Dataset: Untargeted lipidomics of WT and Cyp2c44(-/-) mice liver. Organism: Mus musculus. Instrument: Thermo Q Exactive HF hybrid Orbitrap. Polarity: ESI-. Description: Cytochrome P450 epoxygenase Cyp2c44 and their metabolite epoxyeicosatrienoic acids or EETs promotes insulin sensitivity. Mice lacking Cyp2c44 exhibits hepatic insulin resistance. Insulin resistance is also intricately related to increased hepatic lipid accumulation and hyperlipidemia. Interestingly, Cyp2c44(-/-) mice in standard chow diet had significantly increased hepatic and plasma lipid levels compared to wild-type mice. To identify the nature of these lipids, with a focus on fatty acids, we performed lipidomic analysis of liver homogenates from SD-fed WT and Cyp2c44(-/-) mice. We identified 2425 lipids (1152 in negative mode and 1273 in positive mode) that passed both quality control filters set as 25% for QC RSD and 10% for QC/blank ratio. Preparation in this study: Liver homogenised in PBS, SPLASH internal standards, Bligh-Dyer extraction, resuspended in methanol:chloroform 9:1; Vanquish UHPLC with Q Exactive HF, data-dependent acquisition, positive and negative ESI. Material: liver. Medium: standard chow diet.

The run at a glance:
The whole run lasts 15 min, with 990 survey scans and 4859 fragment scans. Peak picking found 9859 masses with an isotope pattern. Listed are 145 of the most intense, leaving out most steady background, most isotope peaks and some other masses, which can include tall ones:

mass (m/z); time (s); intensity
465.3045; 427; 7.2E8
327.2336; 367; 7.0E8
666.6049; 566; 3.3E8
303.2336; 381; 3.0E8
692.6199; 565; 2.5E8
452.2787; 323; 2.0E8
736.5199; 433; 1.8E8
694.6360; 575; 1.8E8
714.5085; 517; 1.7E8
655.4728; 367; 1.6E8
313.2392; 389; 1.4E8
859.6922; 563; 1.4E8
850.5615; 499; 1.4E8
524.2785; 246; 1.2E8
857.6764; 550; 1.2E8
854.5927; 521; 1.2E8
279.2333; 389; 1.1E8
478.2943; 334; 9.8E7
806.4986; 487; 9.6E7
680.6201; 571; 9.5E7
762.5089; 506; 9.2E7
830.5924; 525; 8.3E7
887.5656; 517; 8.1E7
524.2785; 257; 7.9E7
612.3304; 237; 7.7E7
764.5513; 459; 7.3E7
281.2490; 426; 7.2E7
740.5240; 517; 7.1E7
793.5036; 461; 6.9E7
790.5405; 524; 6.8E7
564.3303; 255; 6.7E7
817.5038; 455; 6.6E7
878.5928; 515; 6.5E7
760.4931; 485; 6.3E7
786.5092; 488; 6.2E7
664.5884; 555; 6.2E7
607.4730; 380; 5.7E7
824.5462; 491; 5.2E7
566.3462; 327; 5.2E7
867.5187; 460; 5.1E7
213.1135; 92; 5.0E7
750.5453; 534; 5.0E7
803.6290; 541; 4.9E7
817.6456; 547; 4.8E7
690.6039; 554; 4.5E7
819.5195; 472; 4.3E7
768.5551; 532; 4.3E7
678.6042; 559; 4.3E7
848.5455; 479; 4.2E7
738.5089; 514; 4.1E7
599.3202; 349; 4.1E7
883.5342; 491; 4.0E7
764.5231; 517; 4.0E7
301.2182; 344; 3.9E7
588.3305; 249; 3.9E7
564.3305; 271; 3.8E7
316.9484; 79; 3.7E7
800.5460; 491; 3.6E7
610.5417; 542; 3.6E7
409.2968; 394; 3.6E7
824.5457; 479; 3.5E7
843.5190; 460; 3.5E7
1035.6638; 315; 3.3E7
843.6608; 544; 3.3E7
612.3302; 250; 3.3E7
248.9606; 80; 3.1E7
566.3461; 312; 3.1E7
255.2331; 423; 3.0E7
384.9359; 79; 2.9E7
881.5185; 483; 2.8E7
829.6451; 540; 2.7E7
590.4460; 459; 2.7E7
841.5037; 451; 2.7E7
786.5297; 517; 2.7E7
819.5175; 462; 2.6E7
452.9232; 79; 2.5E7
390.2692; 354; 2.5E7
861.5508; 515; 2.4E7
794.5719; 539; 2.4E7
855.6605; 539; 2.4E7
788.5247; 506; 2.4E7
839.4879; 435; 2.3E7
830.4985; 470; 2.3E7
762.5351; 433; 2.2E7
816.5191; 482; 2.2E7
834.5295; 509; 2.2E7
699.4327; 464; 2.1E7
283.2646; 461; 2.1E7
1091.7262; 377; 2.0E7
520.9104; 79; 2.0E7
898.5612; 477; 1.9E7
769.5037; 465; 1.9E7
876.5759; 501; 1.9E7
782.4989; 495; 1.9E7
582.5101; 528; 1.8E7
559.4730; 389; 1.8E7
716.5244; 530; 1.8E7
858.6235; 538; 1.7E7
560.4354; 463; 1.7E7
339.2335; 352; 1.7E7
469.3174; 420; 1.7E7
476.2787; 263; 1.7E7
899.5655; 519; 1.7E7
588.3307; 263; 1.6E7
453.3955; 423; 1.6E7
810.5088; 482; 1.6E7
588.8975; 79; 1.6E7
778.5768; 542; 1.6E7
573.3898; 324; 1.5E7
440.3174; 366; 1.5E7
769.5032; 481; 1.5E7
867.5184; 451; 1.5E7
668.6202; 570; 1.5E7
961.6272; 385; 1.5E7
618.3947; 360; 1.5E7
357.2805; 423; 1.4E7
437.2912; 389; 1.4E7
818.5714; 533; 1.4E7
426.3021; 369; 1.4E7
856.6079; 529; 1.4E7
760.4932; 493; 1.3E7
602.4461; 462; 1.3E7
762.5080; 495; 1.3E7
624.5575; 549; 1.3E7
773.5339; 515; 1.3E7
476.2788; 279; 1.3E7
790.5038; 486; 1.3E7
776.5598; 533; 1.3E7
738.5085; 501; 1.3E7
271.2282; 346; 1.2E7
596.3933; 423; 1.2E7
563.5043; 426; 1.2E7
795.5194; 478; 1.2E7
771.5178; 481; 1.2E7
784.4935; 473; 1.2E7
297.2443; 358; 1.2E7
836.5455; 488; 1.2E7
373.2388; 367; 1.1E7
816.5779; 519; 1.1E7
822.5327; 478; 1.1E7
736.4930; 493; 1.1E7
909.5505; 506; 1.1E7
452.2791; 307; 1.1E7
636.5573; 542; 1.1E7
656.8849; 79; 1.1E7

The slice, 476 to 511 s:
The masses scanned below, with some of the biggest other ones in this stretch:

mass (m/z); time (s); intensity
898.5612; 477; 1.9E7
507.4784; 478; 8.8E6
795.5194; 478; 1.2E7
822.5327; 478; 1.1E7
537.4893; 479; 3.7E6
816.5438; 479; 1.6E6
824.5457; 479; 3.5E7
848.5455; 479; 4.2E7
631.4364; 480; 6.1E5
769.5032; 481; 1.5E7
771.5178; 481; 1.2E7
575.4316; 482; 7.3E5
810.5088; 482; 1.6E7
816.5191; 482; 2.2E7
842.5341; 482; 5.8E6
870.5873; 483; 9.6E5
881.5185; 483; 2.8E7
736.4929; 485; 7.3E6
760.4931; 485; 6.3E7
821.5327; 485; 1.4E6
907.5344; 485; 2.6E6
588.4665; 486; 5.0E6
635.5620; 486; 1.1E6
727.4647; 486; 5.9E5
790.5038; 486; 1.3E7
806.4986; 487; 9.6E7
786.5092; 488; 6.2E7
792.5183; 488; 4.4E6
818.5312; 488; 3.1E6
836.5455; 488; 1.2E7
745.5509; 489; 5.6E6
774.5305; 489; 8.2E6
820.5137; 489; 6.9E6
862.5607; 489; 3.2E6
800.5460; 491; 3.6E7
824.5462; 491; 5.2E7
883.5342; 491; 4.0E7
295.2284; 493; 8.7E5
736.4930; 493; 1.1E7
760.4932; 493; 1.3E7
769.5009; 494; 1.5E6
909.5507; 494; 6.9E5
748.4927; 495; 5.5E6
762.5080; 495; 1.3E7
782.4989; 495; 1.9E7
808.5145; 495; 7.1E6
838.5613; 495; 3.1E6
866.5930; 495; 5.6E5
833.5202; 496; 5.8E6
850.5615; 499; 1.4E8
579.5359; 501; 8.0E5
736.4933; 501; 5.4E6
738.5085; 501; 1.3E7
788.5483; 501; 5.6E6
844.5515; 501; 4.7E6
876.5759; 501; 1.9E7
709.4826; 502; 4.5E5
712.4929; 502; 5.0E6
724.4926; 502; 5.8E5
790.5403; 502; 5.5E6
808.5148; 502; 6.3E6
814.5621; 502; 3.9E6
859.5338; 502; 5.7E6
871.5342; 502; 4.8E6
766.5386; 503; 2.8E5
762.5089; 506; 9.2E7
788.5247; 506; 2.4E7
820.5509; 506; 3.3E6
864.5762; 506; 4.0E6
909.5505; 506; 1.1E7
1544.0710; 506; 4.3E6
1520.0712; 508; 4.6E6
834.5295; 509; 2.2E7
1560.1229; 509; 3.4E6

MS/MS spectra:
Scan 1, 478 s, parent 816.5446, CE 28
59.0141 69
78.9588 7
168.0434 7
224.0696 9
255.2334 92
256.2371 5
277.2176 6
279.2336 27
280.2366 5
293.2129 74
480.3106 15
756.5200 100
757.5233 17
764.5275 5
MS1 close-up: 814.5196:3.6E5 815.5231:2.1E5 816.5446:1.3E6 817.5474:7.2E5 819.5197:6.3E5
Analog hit: PC 32:3 | [M+HCOO]- | delta +44.0262 | +C2H4O. (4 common, 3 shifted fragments) Likely C42H78NO9P, observed as [M+HCOO]-. The scaffold is a hypothesis.
Peak assignments:
756.5200 = C41H75NO9P- loss of C2H4O2
480.3106 = C23H47NO7P-
293.2129 = C18H29O3-
255.2334 = C16H31O2-
224.0696 = C7H15NO5P-
168.0434 = C4H11NO4P-

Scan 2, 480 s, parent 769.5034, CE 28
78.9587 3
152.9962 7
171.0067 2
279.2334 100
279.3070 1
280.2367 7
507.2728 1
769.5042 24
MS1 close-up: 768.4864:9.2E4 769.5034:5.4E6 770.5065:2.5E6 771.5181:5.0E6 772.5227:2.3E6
Level 3: PG 18:2_18:2 | C42H75O10P | [M-H]-.
Peak assignments:
769.5042 = precursor
279.2334 = C18H31O2-
152.9962 = C3H6O5P-

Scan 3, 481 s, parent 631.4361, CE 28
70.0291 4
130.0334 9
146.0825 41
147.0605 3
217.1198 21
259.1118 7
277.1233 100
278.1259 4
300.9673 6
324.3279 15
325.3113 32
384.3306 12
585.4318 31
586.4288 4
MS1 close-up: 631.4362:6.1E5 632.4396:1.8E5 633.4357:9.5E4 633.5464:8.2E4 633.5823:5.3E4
Best ion formula, uncertain: C33H63N2O7S-. Confidence 0.57.
Peak assignments:
585.4318 = C32H61N2O5S- loss of CH2O2
384.3306 = C23H46NOS-
325.3113 = C21H41O2-
324.3279 = C21H42NO-
259.1118 = C11H19N2O3S-
217.1198 = C9H17N2O4-
146.0825 = C6H12NO3-
130.0334 = C5H8NOS-
70.0291 = C3H4NO-

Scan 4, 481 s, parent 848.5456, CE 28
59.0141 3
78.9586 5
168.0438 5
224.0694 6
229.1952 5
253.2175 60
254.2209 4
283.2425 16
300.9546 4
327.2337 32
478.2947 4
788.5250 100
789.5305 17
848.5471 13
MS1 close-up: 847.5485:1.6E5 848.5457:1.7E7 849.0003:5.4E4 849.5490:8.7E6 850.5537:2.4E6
[M+HCOO]- of PC 16:1_22:6, C46H78NO8P (rule-based lipid annotation).
Peak assignments:
848.5471 = precursor
788.5250 = C45H75NO8P- loss of C2H4O2
478.2947 = C23H45NO7P-
327.2337 = C22H31O2-
283.2425 = C21H31-
253.2175 = C16H29O2-
224.0694 = C7H15NO5P-
168.0438 = C4H11NO4P-
78.9586 = O3P-

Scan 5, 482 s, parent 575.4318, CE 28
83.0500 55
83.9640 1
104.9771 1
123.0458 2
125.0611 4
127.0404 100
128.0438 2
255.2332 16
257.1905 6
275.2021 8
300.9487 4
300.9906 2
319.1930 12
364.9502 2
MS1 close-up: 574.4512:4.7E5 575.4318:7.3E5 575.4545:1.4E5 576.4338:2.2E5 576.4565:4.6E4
Best formula C35H60O6 as [M-H]-; not identified further.
Peak assignments:
319.1930 = C19H27O4-
275.2021 = C18H27O2-
257.1905 = C18H25O-
255.2332 = C16H31O2-
127.0404 = C6H7O3-
125.0611 = C7H9O2-
83.0500 = C5H7O-

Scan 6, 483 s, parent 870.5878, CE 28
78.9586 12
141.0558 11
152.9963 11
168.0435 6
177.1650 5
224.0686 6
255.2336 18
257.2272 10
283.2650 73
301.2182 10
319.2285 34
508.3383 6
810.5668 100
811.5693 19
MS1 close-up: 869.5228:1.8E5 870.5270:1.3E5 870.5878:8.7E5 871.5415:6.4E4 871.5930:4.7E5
Likely formula C46H84NO9P ([M+HCOO]-, ion C47H85NO11P-). Confidence 0.94. Class: Glycerophospholipids.
Peak assignments:
810.5668 = C45H81NO9P- loss of C2H4O2
319.2285 = C20H31O3-
301.2182 = C20H29O2-
283.2650 = C18H35O2-
257.2272 = C19H29-
255.2336 = C16H31O2-
177.1650 = C13H21-
168.0435 = C4H11NO4P-
152.9963 = C3H6O5P-
141.0558 = C7H9O3-
78.9586 = O3P-

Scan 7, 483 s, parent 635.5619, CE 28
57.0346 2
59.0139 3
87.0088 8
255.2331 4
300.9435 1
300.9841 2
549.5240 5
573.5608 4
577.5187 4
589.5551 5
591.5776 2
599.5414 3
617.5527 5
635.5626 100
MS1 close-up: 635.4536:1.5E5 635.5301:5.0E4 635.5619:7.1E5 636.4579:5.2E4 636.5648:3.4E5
Best ion formula, uncertain: C40H75O5-. Confidence 0.88.
Peak assignments:
635.5626 = precursor
617.5527 = C40H73O4- loss of H2O
599.5414 = C40H71O3- loss of 2 H2O
589.5551 = C39H73O3- loss of CH2O2
577.5187 = C37H69O4- loss of C3H6O
573.5608 = C39H73O2- loss of CH2O3
549.5240 = C36H69O3- loss of C4H6O2
255.2331 = C16H31O2-
87.0088 = C3H3O3-
59.0139 = C2H3O2-
57.0346 = C3H5O-

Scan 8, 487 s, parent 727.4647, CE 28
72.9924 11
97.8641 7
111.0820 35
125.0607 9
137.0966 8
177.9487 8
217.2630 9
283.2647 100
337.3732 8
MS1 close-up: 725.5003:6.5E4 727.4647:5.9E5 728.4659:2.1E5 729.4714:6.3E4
Fragments with one fitting formula: 125.0607 C7H9O2-, 111.0820 C7H11O-. No formula scored well. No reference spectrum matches.

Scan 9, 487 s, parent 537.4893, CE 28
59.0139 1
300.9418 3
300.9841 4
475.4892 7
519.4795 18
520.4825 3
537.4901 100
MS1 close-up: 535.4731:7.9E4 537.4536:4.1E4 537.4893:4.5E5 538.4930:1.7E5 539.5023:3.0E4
Likely formula C34H66O4 ([M-H]-, ion C34H65O4-). Confidence 0.97. Class: Fatty Acyls.
Peak assignments:
537.4901 = precursor
519.4795 = C34H63O3- loss of H2O
475.4892 = C33H63O- loss of CH2O3
59.0139 = C2H3O2-

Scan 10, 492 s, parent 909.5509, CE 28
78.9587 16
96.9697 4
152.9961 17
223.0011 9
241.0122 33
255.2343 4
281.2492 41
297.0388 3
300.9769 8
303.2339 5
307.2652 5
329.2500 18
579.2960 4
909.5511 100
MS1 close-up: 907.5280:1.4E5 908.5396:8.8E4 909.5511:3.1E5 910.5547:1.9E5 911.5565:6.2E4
Fragments are those of a phosphatidylinositol. Mass fits PI 18:1_22:5, C49H83O13P, as [M-H]-. Chain lengths come from the fragments; sn-positions and double-bond positions are open.
Peak assignments:
909.5511 = precursor
579.2960 = C27H48O11P-
329.2500 = C22H33O2-
307.2652 = C20H35O2-
303.2339 = C20H31O2-
300.9769 = C10H6O9P-
297.0388 = C9H14O9P-
281.2492 = C18H33O2-
255.2343 = C16H31O2-
241.0122 = C6H10O8P-
223.0011 = C6H8O7P-
152.9961 = C3H6O5P-
96.9697 = H2O4P-
78.9587 = O3P-

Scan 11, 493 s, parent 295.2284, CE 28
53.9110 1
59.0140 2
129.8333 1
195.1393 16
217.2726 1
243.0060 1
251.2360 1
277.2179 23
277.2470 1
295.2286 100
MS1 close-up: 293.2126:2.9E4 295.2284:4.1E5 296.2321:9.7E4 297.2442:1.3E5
The ion is C18H31O3-. Possibly formed in the source. Confidence 1.00.
Peak assignments:
295.2286 = precursor
277.2179 = C18H29O2- loss of H2O
195.1393 = C12H19O2-
59.0140 = C2H3O2-

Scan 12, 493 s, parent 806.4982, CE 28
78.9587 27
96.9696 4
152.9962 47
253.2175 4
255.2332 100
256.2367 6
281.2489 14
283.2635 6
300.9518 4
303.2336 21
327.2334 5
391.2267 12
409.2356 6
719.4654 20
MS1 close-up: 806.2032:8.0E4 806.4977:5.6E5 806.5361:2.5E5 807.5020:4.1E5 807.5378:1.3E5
phosphatidylserine; PS 38:6; C44H74NO10P; [M-H]-.
Peak assignments:
719.4654 = C41H68O8P- loss of C3H5NO2
409.2356 = C19H38O7P-
391.2267 = C19H36O6P-
327.2334 = C22H31O2-
303.2336 = C20H31O2-
283.2635 = C18H35O2-
281.2489 = C18H33O2-
255.2332 = C16H31O2-
152.9962 = C3H6O5P-
78.9587 = O3P-

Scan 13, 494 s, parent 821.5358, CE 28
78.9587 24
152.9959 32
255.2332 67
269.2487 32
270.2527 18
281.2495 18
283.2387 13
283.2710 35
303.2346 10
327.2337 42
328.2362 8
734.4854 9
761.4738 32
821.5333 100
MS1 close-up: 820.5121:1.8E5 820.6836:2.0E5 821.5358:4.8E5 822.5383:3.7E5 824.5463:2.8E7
Lipid: PG 40:6 (C46H79O10P, [M-H]-). Sum composition; the individual chains are not resolved.
Peak assignments:
821.5333 = precursor
327.2337 = C22H31O2-
303.2346 = C20H31O2-
281.2495 = C18H33O2-
269.2487 = C17H33O2-
255.2332 = C16H31O2-
152.9959 = C3H6O5P-
78.9587 = O3P-

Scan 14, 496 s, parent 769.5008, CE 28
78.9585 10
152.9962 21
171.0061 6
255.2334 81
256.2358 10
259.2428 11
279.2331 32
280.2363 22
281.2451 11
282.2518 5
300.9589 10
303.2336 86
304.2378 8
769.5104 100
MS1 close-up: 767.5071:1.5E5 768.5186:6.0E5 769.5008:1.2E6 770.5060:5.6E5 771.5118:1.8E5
[M-H]- of PG 36:4, C42H75O10P (rule-based lipid annotation).
Peak assignments:
769.5104 = precursor
303.2336 = C20H31O2-
279.2331 = C18H31O2-
259.2428 = C19H31-
255.2334 = C16H31O2-
171.0061 = C3H8O6P-
152.9962 = C3H6O5P-
78.9585 = O3P-

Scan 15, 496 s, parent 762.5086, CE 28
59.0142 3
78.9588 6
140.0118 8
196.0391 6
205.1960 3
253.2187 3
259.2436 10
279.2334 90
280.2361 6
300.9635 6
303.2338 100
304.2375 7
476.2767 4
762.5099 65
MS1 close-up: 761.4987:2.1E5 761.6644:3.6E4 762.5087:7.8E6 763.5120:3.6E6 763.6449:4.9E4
Fragments are those of a phosphatidylethanolamine. Mass fits PE 18:2_20:4, C43H74NO8P, as [M-H]-.
Peak assignments:
762.5099 = precursor
303.2338 = C20H31O2-
279.2334 = C18H31O2-
259.2436 = C19H31-
196.0391 = C5H11NO5P-
140.0118 = C2H7NO4P-
78.9588 = O3P-

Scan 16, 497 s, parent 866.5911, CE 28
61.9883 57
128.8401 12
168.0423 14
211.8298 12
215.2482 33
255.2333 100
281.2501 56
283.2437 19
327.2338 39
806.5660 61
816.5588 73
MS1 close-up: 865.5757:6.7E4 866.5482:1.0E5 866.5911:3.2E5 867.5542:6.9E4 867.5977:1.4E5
The ion is C48H85NO10P-. Confidence 0.94. Class: Glycerophospholipids.
Peak assignments:
816.5588 = C47H79NO8P-
327.2338 = C22H31O2-
283.2437 = C21H31-
281.2501 = C18H33O2-
255.2333 = C16H31O2-
168.0423 = C8H8O4-•

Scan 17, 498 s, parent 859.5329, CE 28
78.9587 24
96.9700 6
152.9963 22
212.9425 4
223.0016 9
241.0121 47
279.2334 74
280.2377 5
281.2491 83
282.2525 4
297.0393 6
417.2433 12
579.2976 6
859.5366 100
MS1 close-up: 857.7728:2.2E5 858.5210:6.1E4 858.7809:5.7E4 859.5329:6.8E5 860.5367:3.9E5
Lipid: PI 18:1_18:2 (C45H81O13P, [M-H]-).
Peak assignments:
859.5366 = precursor
297.0393 = C9H14O9P-
281.2491 = C18H33O2-
279.2334 = C18H31O2-
241.0121 = C6H10O8P-
223.0016 = C6H8O7P-
152.9963 = C3H6O5P-
96.9700 = H2O4P-
78.9587 = O3P-

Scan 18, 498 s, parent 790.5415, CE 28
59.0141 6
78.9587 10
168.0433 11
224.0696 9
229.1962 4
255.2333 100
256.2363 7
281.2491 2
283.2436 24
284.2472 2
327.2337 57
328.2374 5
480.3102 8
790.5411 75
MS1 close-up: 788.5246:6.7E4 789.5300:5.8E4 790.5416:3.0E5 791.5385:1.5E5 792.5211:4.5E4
The ion is C45H77NO8P-. Confidence 1.00.
Peak assignments:
790.5411 = precursor
480.3102 = C23H47NO7P-
327.2337 = C22H31O2-
283.2436 = C21H31-
255.2333 = C16H31O2-
229.1962 = C17H25-
224.0696 = C7H15NO5P-
168.0433 = C4H11NO4P-
78.9587 = O3P-
59.0141 = C2H3O2-

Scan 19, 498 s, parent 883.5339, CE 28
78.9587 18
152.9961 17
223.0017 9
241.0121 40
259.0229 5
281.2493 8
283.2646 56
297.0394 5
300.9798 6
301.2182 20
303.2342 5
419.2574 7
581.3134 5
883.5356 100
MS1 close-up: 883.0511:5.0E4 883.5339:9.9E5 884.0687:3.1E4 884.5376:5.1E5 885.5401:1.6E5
Lipid: PI 18:0_20:5 (C47H81O13P, [M-H]-).
Peak assignments:
883.5356 = precursor
419.2574 = C21H40O6P-
303.2342 = C20H31O2-
301.2182 = C20H29O2-
297.0394 = C9H14O9P-
283.2646 = C18H35O2-
281.2493 = C18H33O2-
259.0229 = C6H12O9P-
241.0121 = C6H10O8P-
223.0017 = C6H8O7P-
152.9961 = C3H6O5P-
78.9587 = O3P-

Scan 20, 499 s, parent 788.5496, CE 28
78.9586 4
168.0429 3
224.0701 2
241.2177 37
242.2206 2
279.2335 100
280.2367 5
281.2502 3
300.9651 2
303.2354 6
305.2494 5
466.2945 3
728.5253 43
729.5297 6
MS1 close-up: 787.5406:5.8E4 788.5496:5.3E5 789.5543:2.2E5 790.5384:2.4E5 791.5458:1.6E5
[M+HCOO]- of PC 15:0_18:2, C41H78NO8P (rule-based lipid annotation). Chain lengths come from the fragments; sn-positions and double-bond positions are open.
Peak assignments:
728.5253 = C40H75NO8P- loss of C2H4O2
305.2494 = C20H33O2-
279.2335 = C18H31O2-
241.2177 = C15H29O2-

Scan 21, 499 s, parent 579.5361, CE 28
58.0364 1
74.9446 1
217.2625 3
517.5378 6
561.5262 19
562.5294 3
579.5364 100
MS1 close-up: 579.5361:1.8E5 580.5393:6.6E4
Likely formula C37H72O4 ([M-H]-, ion C37H71O4-). Confidence 0.97. Class: Fatty Acyls.
Peak assignments:
579.5364 = precursor
561.5262 = C37H69O3- loss of H2O
517.5378 = C36H69O- loss of CH2O3
Structure candidates for C37H72O4 [M-H]-, most likely first:
heptatriacontanedioic acid, O=C(O)CCCCCCCCCCCCCCCCCCCCCCCCCCCCCCCCCCCC(=O)O 13%
2,2-bis(12-methyltridecyl)nonanedioic acid, CC(C)CCCCCCCCCCCC(CCCCCCCCCCCC(C)C)(CCCCCCC(=O)O)C(=O)O 6%
not listed 81%

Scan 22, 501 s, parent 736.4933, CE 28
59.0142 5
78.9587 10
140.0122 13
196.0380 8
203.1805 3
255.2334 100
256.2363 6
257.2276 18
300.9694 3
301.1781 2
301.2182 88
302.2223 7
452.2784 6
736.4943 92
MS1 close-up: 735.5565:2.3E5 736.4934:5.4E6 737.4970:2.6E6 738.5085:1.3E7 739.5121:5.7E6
phosphatidylethanolamine; PE 16:0_20:5; C41H72NO8P; [M-H]-.
Peak assignments:
736.4943 = precursor
452.2784 = C21H43NO7P-
301.2182 = C20H29O2-
257.2276 = C19H29-
255.2334 = C16H31O2-
196.0380 = C5H11NO5P-
140.0122 = C2H7NO4P-
78.9587 = O3P-
59.0142 = C2H3O2-

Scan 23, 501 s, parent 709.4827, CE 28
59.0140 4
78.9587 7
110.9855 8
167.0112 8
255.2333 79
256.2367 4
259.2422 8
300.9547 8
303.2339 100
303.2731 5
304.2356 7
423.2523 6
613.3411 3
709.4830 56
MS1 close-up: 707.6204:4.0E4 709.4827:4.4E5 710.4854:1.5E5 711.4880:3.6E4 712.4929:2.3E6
Likely formula C40H71O8P ([M-H]-, ion C40H70O8P-). Confidence 0.98. Class: Glycerophospholipids.
Peak assignments:
709.4830 = precursor
423.2523 = C20H40O7P-
303.2339 = C20H31O2-
255.2333 = C16H31O2-
167.0112 = C4H8O5P-
110.9855 = CH4O4P-
78.9587 = O3P-
Structure candidates for C40H71O8P [M-H]-, most likely first:
CCCCCC=CCC=CCC=CCC=CCCCC(=O)OC(COC(=O)CCCCCCCCCCCCCCC)COP(=O)(O)OC (in silico) 16%
CCC=CCC=CCC=CCCCCCCCC(=O)OC(COC(=O)CCCCCCCC=CCCCCCCCC)COP(=O)(O)OC 11%
CCCCCC=CCC=CCC=CCC=CCCCC(=O)OC(COC(=O)CCCCCCCCCCCCCCC)COP(=O)(O)CO 4%
CCCCC=CCCCCCCCC(=O)OCC(COP(=O)(O)OC)OC(=O)CCCCCCCCC=CCC=CCC=CCCCCC 4%
CCC=CCC=CCC=CCC=CCCCCCCC(=O)OC(COC(=O)CCCCCCCCCCCCCC)COP(=O)(O)OCC 4%
not listed 61%

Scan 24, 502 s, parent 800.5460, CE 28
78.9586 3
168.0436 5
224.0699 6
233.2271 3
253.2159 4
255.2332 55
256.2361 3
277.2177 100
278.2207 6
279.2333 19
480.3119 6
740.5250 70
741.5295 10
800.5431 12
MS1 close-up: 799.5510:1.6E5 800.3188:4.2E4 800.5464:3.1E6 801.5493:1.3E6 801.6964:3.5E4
Lipid: PC 16:0_18:3 (C42H78NO8P, [M+HCOO]-).
Peak assignments:
800.5431 = precursor
740.5250 = C41H75NO8P- loss of C2H4O2
480.3119 = C23H47NO7P-
279.2333 = C18H31O2-
277.2177 = C18H29O2-
255.2332 = C16H31O2-
224.0699 = C7H15NO5P-
168.0436 = C4H11NO4P-

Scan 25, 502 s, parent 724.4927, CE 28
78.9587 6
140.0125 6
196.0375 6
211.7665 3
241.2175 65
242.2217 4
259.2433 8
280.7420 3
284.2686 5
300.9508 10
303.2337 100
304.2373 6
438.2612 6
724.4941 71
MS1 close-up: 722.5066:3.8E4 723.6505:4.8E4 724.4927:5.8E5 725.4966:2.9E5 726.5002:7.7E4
PE 15:0_20:4, C40H72NO8P, [M-H]-; phosphatidylethanolamine by its class-specific fragments.
Peak assignments:
724.4941 = precursor
303.2337 = C20H31O2-
259.2433 = C19H31-
241.2175 = C15H29O2-
196.0375 = C5H11NO5P-
140.0125 = C2H7NO4P-
78.9587 = O3P-

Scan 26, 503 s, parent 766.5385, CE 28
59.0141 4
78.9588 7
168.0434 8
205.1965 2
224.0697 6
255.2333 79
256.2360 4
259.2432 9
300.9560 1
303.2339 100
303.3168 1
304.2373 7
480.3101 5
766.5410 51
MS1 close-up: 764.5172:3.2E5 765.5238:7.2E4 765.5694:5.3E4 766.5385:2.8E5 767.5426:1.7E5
The ion is C43H77NO8P-. Confidence 1.00.
Peak assignments:
766.5410 = precursor
480.3101 = C23H47NO7P-
303.2339 = C20H31O2-
259.2432 = C19H31-
255.2333 = C16H31O2-
224.0697 = C7H15NO5P-
168.0434 = C4H11NO4P-
78.9588 = O3P-

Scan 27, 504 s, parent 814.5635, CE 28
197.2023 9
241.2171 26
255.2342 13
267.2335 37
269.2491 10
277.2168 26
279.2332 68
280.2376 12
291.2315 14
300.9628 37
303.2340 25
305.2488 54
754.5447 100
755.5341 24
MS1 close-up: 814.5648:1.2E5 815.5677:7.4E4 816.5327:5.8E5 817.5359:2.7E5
PC 35:3, C43H80NO8P, [M+HCOO]-; phosphatidylcholine by its class-specific fragments.
Peak assignments:
305.2488 = C20H33O2-
303.2340 = C20H31O2-
279.2332 = C18H31O2-
277.2168 = C18H29O2-
269.2491 = C17H33O2-
267.2335 = C17H31O2-
255.2342 = C16H31O2-
241.2171 = C15H29O2-

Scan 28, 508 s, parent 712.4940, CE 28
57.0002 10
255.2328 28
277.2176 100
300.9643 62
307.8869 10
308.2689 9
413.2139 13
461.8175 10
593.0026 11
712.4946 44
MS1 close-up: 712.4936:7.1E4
Likely formula C39H72NO8P ([M-H]-, ion C39H71NO8P-). Confidence 0.91. Class: Glycerophospholipids.
Peak assignments:
712.4946 = precursor
277.2176 = C18H29O2-
255.2328 = C16H31O2-

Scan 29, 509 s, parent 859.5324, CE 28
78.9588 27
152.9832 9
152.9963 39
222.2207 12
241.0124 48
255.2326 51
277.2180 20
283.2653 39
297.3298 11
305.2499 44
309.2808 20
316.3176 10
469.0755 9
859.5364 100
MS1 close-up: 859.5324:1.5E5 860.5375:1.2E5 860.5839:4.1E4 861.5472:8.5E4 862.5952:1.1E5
Fragments are those of a phosphatidylinositol. Mass fits PI 36:3, C45H81O13P, as [M-H]-.
Peak assignments:
859.5364 = precursor
309.2808 = C20H37O2-
305.2499 = C20H33O2-
283.2653 = C18H35O2-
277.2180 = C18H29O2-
255.2326 = C16H31O2-
241.0124 = C6H10O8P-
152.9963 = C3H6O5P-
78.9588 = O3P-

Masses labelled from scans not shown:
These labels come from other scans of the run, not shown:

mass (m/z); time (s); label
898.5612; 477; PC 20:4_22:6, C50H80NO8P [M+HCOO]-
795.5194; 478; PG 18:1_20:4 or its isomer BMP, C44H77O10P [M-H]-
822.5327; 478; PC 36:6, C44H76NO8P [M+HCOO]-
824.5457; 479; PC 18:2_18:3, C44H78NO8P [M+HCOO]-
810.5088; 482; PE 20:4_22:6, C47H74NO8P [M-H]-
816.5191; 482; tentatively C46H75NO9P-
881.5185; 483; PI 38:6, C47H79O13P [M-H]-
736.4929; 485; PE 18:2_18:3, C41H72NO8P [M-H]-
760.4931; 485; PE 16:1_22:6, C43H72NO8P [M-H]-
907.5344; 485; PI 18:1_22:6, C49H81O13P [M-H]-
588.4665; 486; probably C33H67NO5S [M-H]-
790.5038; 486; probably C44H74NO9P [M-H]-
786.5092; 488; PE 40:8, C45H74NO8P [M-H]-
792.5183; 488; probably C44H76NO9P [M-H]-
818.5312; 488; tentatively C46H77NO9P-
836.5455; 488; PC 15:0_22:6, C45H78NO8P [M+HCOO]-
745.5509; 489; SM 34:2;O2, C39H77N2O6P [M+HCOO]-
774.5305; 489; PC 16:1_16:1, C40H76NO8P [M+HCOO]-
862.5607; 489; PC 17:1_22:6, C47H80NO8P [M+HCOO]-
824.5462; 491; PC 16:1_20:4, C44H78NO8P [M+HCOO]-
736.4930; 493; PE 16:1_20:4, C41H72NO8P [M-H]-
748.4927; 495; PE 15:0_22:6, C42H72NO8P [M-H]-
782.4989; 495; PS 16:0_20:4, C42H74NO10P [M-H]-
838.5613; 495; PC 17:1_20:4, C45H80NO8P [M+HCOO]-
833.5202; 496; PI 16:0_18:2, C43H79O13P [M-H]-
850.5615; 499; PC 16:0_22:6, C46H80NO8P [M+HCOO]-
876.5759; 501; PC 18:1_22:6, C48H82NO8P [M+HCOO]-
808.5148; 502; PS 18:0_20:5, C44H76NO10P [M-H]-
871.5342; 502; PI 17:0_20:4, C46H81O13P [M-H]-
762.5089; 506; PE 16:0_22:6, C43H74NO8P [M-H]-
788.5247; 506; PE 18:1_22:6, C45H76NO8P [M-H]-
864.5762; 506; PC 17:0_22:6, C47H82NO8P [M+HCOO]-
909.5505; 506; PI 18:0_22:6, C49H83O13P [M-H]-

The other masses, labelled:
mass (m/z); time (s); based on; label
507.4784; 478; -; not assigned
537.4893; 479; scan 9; probably C34H66O4 [M-H]-
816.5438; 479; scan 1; probably C42H78NO9P [M+HCOO]-
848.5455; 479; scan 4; PC 16:1_22:6, C46H78NO8P [M+HCOO]-
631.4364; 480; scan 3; tentatively C33H63N2O7S-
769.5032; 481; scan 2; PG 18:2_18:2 or its isomer BMP, C42H75O10P [M-H]-
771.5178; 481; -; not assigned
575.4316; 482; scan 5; probably C35H60O6 [M-H]-
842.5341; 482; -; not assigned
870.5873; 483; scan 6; probably C46H84NO9P [M+HCOO]-
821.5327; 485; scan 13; PG 40:6 or its isomer BMP, C46H79O10P [M-H]-
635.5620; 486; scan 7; tentatively C40H75O5-
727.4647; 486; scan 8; not assigned
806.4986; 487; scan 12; PS 38:6, C44H74NO10P [M-H]-
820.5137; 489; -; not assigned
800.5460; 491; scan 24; PC 16:0_18:3, C42H78NO8P [M+HCOO]-
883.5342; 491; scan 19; PI 18:0_20:5, C47H81O13P [M-H]-
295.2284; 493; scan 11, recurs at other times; C18H31O3- (perhaps background, or a peak's tail)
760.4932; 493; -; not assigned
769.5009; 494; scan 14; PG 36:4 or its isomer BMP, C42H75O10P [M-H]-
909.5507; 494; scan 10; PI 18:1_22:5, C49H83O13P [M-H]-
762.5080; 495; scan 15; PE 18:2_20:4, C43H74NO8P [M-H]-
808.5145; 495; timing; probably [M+HCOO]- of the molecule that gives 762.5080 (PE 18:2_20:4)
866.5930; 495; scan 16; C48H85NO10P-
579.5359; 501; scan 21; probably C37H72O4 [M-H]-
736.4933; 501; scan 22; PE 16:0_20:5, C41H72NO8P [M-H]-
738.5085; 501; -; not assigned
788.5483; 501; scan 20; PC 15:0_18:2, C41H78NO8P [M+HCOO]-
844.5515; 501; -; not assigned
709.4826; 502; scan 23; probably C40H71O8P [M-H]-
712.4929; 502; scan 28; probably C39H72NO8P [M-H]-
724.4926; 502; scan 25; PE 15:0_20:4, C40H72NO8P [M-H]-
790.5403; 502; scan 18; C45H77NO8P-
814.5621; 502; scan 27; PC 35:3, C43H80NO8P [M+HCOO]-
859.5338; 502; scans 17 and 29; PI 18:1_18:2, C45H81O13P [M-H]-
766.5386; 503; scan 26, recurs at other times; C43H77NO8P- (perhaps background, or a peak's tail)
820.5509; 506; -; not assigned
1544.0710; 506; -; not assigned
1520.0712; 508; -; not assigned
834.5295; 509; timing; probably [M+HCOO]- of the molecule that gives 788.5247 (PE 18:1_22:6)
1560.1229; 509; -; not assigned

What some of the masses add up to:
- At 495 s, 2 masses probably come from one molecule, PE 18:2_20:4 (C43H74NO8P): 762.5080 [M-H]- and 808.5145 [M+HCOO]-.
- At 506 s, 2 masses probably come from one molecule, PE 18:1_22:6 (C45H76NO8P): 788.5247 [M-H]- and 834.5295 [M+HCOO]-.